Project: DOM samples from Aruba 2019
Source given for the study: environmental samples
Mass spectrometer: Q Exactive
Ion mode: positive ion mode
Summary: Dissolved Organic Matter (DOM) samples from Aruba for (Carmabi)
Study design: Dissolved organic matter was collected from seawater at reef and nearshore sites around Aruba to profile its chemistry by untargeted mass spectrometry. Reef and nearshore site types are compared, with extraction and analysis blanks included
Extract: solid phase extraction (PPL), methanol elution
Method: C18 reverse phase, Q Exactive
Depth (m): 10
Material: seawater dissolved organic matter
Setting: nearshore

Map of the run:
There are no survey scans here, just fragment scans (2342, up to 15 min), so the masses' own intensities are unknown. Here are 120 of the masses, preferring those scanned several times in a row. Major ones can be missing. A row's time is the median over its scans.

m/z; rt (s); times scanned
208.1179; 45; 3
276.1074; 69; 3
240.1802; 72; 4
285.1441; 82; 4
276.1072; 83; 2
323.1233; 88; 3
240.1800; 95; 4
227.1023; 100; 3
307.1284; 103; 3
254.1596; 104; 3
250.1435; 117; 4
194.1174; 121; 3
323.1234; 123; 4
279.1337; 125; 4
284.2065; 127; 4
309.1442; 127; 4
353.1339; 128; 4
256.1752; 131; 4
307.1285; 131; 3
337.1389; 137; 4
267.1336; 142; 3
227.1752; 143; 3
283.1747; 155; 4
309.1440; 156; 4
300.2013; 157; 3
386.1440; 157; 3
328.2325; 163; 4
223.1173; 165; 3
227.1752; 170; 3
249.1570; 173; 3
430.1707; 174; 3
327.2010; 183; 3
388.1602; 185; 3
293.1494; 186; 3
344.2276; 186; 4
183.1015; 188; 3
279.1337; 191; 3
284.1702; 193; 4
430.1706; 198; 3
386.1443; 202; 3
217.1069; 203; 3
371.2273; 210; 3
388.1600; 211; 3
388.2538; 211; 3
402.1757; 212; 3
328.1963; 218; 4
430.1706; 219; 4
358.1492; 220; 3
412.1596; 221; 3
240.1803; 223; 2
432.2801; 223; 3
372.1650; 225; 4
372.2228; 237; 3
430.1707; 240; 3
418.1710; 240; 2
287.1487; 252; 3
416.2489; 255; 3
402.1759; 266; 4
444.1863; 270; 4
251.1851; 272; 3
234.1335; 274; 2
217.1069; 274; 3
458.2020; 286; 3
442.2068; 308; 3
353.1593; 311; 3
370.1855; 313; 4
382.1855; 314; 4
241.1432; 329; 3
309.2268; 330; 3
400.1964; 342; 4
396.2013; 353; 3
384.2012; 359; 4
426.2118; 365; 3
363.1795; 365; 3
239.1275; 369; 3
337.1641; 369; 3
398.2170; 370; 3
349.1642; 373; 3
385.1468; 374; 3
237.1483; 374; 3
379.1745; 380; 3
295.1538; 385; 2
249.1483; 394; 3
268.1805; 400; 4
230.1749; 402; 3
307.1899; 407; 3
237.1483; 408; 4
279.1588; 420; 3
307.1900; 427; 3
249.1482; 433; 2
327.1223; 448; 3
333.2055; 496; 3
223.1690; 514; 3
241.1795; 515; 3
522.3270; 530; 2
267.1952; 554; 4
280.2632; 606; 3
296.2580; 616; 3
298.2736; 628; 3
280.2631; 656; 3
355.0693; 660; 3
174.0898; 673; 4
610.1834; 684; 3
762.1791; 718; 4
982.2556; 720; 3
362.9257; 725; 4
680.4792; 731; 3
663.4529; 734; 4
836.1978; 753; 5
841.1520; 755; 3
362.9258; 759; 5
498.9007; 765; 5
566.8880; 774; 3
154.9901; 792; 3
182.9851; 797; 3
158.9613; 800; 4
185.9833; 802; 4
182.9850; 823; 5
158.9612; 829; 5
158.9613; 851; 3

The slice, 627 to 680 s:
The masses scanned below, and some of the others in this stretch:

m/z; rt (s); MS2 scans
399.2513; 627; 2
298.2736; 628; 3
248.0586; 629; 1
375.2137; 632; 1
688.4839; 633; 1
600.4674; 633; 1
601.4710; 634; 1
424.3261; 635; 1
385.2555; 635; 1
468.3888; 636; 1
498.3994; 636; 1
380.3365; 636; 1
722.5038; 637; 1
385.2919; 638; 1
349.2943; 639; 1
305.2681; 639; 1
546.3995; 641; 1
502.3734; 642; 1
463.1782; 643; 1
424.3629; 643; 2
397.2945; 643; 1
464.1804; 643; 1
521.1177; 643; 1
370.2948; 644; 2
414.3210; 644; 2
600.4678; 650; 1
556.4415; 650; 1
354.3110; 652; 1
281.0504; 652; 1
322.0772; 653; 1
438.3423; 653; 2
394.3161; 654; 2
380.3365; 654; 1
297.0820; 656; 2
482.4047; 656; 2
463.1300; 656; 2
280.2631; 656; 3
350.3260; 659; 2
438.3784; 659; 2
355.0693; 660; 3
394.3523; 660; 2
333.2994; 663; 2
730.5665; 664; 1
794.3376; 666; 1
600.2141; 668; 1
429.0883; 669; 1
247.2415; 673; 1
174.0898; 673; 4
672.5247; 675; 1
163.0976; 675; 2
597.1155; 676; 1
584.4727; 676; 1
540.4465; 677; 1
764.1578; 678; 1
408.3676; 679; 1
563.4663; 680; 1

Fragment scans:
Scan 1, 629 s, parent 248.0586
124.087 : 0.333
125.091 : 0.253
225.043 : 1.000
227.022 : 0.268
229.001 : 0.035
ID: Likely siloxane background ion. (p = 0.95)

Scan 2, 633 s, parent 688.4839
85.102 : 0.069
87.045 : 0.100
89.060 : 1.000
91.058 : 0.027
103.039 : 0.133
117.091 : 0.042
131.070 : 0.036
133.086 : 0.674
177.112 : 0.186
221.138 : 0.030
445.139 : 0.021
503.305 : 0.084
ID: Likely formula C33H66O13 ([M+NH4]+, ion C33H70NO13+). This scan alone may not settle the call. (p = 0.91).
Possible structures for C33H66O13 [M+NH4]+ (probability): CCCCCCCCCCOCCOCCOCCOCCOCCOCCOCCOCCOCCOCCOCC(=O)OC 0.07; CCCCCCCOCCOCCOCCOCCOCCOCCOCCOCCOCCOCCOCC(=O)OC(C)(C)C 0.04; something else 0.89

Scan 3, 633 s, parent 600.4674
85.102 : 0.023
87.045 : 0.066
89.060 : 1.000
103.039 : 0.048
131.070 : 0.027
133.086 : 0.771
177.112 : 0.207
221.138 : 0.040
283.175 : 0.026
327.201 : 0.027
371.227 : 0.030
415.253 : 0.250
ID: Fragments: 415.253 C18H39O10+, 133.086 C6H13O3+, 89.060 C4H9O2+. [M+NH4]+ of C30H62O10; probably Polidocanol, CCCCCCCCCCCCOCCOCCOCCOCCOCCOCCOCCOCCOCCO or a near isomer. (p = 0.86) Likely class: Organooxygen compounds.

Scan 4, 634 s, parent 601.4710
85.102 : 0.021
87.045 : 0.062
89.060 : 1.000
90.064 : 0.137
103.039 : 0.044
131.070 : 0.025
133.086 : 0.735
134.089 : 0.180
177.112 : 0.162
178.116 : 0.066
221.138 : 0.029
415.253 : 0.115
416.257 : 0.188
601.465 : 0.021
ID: [M+NH4]+ of C30H62O10; probably Polidocanol, CCCCCCCCCCCCOCCOCCOCCOCCOCCOCCOCCOCCOCCO or a near isomer. The selected precursor is its M+1 isotope peak. (p = 0.78)

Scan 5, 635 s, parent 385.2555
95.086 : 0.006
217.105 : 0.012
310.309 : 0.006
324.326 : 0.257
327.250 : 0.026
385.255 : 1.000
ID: Ion formula C19H38NaO6+; adduct and structure open. Another ion of the same compound would help confirm this.

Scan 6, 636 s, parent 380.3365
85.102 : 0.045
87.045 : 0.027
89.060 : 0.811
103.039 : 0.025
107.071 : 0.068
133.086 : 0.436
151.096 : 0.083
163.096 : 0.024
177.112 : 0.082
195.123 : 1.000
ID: Peaks explained: 195.123 C8H19O5+, 151.096 C6H15O4+, 107.071 C4H11O3+, 85.102 C6H13+. [M+NH4]+ of C20H42O5; a weak lead is 3,6,9,12-Tetraoxatetracosan-1-ol, CCCCCCCCCCCCOCCOCCOCCOCCO or something close to it. (p = 0.69) Likely class: Organooxygen compounds.

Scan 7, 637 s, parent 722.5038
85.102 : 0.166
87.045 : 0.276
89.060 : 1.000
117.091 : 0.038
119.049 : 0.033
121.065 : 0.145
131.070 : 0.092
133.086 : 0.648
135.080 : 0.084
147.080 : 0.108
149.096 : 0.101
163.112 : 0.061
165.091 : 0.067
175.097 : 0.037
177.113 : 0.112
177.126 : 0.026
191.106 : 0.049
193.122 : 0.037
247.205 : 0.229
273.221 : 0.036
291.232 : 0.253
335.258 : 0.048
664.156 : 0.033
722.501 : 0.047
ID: Assigned product ions: 133.086 C6H13O3+, 89.060 C4H9O2+, 87.045 C4H7O2+. [M+NH4]+ of C37H68O12; a weak lead is CCCCCCCCCc1ccc(OCCOCCOCCOCCOCCOCCOCCOCCOCCOCCOCCO)cc1 or something close to it. (p = 0.52).
Possible structures for C37H68O12 [M+NH4]+ (probability): CCCCCCCCCc1ccc(OCCOCCOCCOCCOCCOCCOCCOCCOCCOCCOCCO)cc1 0.37; CCCCCCC(C)(C)c1ccc(OCCOCCOCCOCCOCCOCCOCCOCCOCCOCCOCCO)cc1 0.11; CCC(C)CCC(CC)c1ccc(OCCOCCOCCOCCOCCOCCOCCOCCOCCOCCOCCO)cc1 0.06; something else 0.46

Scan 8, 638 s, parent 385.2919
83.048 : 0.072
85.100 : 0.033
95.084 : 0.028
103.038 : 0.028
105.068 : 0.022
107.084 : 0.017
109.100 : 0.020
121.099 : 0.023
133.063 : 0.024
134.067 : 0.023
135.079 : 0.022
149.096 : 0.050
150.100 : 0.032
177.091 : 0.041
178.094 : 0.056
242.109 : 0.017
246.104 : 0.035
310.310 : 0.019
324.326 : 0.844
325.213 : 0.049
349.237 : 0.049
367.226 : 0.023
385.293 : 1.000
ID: Comes out with scan 6, and together they fit one molecule, C20H42O5, as [M+NH4]+ there and [M+Na]+ here. The ion is then C20H42NaO5+.

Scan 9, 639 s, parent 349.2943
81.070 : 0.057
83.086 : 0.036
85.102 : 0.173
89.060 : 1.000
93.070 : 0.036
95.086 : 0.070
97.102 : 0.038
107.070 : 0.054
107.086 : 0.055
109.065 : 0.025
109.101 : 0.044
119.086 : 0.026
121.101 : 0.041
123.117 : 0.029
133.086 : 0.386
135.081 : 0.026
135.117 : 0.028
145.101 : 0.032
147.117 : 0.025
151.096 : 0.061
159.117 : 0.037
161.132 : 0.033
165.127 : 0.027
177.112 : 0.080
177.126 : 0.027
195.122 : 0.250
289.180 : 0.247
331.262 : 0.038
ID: Fragment formulas: 195.122 C8H19O5+, 95.086 C7H11+, 85.102 C6H13+. [M+H]+ of C19H40O5; a weak lead is 2-[2-[2-(2-undecoxyethoxy)ethoxy]ethoxy]ethanol, CCCCCCCCCCCOCCOCCOCCOCCO or something close to it. (p = 0.53)

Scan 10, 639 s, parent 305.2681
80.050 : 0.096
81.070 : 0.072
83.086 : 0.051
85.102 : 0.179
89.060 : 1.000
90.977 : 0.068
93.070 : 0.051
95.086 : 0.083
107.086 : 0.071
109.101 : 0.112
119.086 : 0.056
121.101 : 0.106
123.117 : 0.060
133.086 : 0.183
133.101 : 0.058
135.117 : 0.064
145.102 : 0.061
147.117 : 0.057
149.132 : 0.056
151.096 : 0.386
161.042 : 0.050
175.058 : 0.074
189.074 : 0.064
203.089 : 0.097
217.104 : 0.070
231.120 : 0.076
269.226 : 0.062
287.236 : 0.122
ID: [M+H]+ of C17H36O4; a weak lead is 2-[2-(2-undecoxyethoxy)ethoxy]ethanol, CCCCCCCCCCCOCCOCCOCCO or something close to it. (p = 0.65) Likely class: Organooxygen compounds.

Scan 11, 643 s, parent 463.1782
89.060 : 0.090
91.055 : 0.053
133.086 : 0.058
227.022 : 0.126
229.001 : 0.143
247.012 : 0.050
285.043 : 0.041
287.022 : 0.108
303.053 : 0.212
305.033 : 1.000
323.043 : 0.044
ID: Fragments with one fitting formula: 133.086 C6H13O3+, 91.055 C7H7+, 89.060 C4H9O2+. No confident formula. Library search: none.

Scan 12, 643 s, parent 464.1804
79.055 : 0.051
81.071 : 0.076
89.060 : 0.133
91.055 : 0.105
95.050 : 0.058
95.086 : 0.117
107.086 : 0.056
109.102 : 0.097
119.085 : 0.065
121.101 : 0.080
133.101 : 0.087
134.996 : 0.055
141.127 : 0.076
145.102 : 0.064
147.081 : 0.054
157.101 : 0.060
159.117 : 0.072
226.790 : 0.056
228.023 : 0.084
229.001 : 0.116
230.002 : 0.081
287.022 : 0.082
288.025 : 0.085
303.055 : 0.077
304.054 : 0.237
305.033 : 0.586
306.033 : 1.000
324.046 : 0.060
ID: Fragments with one fitting formula: 133.101 C10H13+, 121.101 C9H13+, 109.102 C8H13+, 95.086 C7H11+, 91.055 C7H7+. No confident formula. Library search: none.

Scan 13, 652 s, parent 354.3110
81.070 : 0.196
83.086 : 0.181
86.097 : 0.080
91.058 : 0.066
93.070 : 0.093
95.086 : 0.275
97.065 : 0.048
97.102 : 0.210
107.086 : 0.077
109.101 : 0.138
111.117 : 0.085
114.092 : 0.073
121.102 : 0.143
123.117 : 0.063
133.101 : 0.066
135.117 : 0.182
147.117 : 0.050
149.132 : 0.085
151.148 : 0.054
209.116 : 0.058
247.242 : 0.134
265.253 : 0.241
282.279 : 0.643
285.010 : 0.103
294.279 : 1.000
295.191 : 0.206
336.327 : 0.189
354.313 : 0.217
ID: Tentative formulas, best first: C20H40N3O2+, score 0.52. The first would be C20H39N3O2 as [M+H]+. If C20H40N3O2+: assigned product ions: 294.279 C19H36NO+, 282.279 C18H36NO+. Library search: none.

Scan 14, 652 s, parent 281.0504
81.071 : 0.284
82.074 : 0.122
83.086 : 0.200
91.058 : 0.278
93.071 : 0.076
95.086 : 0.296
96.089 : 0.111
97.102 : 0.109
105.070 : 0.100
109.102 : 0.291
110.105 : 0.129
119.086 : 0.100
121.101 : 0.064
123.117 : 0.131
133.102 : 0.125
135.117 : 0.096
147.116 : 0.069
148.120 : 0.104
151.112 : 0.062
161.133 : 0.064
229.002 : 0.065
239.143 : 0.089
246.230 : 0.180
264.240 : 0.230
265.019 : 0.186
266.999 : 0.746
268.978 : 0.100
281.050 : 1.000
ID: Likely siloxane background ion. This scan alone may not settle the call. (p = 0.93)

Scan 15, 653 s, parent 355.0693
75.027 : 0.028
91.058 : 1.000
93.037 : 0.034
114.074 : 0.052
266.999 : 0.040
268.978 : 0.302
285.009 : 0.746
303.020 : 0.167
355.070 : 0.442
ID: Likely siloxane background ion. (p = 0.95)

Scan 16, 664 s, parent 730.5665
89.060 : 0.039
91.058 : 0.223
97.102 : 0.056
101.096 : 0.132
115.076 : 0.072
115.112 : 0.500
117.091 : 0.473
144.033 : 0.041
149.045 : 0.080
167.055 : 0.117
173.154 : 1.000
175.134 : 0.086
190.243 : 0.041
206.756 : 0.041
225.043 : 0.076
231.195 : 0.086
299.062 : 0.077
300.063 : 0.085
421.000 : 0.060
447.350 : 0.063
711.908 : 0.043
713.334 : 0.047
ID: Peaks explained: 173.154 C10H21O2+, 115.112 C7H15O+. Likely formula C37H76O12 ([M+NH4]+, ion C37H80NO12+). (p = 0.88). Likely class: Organooxygen compounds.
Possible structures for C37H76O12 [M+NH4]+ (probability): CCCCOCC(C)OCC(C)OCC(C)OCC(C)OCC(C)OCC(C)OCC(C)OCC(C)OCC(C)OCC(C)OCC(C)O 0.38; CCCCOC(C)COC(C)COC(C)COC(C)COC(C)COC(C)COC(C)COC(C)COC(C)COC(C)COC(C)CO 0.13; CCCCOCCCOCCCOCCCOCCCOCCCOCCCOCCCOCCCOCCCOCCCOCCCO 0.03; something else 0.46

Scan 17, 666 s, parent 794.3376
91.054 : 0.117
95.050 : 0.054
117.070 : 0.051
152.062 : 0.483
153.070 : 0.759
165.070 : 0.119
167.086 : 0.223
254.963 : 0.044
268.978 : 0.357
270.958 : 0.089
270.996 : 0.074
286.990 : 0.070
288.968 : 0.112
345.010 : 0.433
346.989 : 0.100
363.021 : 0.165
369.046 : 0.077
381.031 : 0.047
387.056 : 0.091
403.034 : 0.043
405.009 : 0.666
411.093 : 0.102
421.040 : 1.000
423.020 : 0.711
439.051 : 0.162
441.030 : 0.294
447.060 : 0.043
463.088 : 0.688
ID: Fragments with one fitting formula: 117.070 C9H9+, 95.050 C6H7O+, 91.054 C7H7+. No confident formula. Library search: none.

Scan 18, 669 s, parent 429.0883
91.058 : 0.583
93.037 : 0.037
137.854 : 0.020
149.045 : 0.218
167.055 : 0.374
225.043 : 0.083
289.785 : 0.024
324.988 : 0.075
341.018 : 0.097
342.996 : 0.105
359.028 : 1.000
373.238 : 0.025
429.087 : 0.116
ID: Likely siloxane background ion. (p = 0.95)

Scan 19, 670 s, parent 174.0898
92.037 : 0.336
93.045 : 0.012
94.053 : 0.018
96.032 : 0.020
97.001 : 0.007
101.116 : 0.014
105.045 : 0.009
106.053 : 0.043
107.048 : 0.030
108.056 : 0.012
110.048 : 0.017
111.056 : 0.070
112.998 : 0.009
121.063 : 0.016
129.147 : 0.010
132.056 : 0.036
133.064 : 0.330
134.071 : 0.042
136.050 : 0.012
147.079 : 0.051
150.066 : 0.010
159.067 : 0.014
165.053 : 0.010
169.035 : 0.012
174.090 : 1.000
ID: Losses from the precursor: HCN to 147.079. Fragments with one fitting formula: 134.071 C7H8N3+, 132.056 C7H6N3+. No confident formula. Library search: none.

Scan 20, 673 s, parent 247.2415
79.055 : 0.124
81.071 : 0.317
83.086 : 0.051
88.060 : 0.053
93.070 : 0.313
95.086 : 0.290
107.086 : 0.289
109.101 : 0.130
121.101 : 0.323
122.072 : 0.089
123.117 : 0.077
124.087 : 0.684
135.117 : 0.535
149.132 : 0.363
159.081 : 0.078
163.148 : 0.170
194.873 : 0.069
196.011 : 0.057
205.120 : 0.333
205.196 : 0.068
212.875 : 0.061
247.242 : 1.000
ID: Fragment formulas: 149.132 C11H17+, 135.117 C10H15+. Ion formula C18H31+; adduct and structure open. Possibly formed in the source. (p = 1.00)

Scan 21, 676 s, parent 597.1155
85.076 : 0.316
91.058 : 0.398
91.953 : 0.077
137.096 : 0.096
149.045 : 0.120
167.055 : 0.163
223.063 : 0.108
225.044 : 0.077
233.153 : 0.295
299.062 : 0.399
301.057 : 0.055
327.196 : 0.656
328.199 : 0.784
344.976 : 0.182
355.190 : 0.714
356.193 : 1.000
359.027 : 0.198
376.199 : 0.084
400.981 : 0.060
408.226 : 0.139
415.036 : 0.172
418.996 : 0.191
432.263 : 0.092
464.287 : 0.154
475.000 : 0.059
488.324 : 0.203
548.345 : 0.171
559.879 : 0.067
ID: Likely siloxane background ion. This scan alone may not settle the call. (p = 0.93)

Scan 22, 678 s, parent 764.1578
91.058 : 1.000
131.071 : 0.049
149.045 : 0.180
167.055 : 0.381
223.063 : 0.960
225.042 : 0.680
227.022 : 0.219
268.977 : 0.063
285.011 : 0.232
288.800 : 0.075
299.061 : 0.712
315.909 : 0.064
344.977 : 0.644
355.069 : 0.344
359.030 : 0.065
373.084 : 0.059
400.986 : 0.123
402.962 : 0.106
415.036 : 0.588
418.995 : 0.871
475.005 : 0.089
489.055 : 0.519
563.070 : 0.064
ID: Likely siloxane background ion. (p = 0.95)

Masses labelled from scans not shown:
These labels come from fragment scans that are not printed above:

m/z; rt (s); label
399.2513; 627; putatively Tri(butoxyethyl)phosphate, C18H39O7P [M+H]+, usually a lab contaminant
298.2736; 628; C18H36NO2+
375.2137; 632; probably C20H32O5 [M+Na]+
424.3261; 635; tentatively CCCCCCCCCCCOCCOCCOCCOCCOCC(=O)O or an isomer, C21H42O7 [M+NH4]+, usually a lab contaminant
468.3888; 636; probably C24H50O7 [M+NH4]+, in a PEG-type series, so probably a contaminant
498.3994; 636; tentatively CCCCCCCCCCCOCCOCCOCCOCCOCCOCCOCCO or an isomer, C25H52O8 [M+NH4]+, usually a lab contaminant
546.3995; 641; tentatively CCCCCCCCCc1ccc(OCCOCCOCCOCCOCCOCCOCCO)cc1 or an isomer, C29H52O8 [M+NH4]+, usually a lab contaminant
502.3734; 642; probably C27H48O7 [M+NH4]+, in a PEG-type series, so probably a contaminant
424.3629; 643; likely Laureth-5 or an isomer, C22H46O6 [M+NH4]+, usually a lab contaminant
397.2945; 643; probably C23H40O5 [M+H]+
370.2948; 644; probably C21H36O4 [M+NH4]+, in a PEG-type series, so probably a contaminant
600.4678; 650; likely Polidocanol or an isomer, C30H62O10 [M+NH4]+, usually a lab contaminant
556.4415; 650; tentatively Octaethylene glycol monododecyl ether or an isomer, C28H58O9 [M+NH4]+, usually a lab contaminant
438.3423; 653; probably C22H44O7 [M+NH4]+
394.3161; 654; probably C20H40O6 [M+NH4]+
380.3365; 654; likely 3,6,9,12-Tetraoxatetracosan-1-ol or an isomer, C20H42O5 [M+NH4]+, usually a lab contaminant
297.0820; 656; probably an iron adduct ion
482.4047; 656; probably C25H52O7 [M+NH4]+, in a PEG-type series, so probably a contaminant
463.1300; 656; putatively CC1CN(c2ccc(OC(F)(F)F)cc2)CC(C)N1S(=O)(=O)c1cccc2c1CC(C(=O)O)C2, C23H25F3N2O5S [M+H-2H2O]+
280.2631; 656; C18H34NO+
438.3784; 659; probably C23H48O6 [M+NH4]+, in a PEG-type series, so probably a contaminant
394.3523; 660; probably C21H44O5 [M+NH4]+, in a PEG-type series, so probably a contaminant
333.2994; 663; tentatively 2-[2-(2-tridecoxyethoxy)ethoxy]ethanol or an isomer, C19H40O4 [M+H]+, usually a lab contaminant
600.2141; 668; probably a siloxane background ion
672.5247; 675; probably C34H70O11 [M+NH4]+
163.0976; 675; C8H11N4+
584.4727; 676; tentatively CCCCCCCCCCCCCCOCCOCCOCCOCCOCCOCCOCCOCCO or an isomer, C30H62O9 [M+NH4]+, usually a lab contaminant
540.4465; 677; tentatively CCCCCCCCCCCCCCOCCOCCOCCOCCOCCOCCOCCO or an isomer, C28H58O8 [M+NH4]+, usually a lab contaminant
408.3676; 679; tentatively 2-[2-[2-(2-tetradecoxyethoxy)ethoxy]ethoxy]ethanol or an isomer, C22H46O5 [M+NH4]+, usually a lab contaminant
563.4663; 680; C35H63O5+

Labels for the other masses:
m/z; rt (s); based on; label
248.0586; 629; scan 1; probably a siloxane background ion
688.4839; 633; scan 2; probably C33H66O13 [M+NH4]+
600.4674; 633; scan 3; likely Polidocanol or an isomer, C30H62O10 [M+NH4]+, usually a lab contaminant
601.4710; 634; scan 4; perhaps an isotope peak of C30H66NO10+
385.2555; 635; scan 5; probably C19H38NaO6+
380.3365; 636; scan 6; tentatively 3,6,9,12-Tetraoxatetracosan-1-ol or an isomer, C20H42O5 [M+NH4]+, usually a lab contaminant
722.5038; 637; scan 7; tentatively CCCCCCCCCc1ccc(OCCOCCOCCOCCOCCOCCOCCOCCOCCOCCOCCO)cc1 or an isomer, C37H68O12 [M+NH4]+, usually a lab contaminant
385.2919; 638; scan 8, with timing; probably [M+Na]+ of the molecule that gives 380.3365 (tentatively 3,6,9,12-Tetraoxatetracosan-1-ol or an isomer), usually a lab contaminant
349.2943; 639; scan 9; tentatively 2-[2-[2-(2-undecoxyethoxy)ethoxy]ethoxy]ethanol or an isomer, C19H40O5 [M+H]+, usually a lab contaminant
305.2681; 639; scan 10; tentatively 2-[2-(2-undecoxyethoxy)ethoxy]ethanol or an isomer, C17H36O4 [M+H]+, usually a lab contaminant
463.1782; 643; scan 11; unlabelled
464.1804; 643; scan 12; unlabelled
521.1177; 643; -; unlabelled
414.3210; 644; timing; probably [M+NH4]+ of the molecule that gives 397.2945 (C23H40O5)
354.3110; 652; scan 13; unlabelled
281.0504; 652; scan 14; probably a siloxane background ion
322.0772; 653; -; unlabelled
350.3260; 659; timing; probably [M+NH4]+ of the molecule that gives 333.2994 (tentatively 2-[2-(2-tridecoxyethoxy)ethoxy]ethanol or an isomer), usually a lab contaminant
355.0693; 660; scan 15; probably a siloxane background ion
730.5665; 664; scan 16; probably C37H76O12 [M+NH4]+
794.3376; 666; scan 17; unlabelled
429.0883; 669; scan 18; probably a siloxane background ion
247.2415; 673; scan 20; C18H31+
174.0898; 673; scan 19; unlabelled
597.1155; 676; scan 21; probably a siloxane background ion
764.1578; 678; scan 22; probably a siloxane background ion

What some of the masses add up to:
- At 636 s, 2 masses probably come from one molecule, tentatively 3,6,9,12-Tetraoxatetracosan-1-ol or an isomer (C20H42O5), usually a lab contaminant: 380.3365 [M+NH4]+ and 385.2919 [M+Na]+.
- At 643 s, 2 masses probably come from one molecule, C23H40O5: 397.2945 [M+H]+ and 414.3210 [M+NH4]+.
- At 663 s, 2 masses probably come from one molecule, tentatively 2-[2-(2-tridecoxyethoxy)ethoxy]ethanol or an isomer (C19H40O4), usually a lab contaminant: 333.2994 [M+H]+ and 350.3260 [M+NH4]+.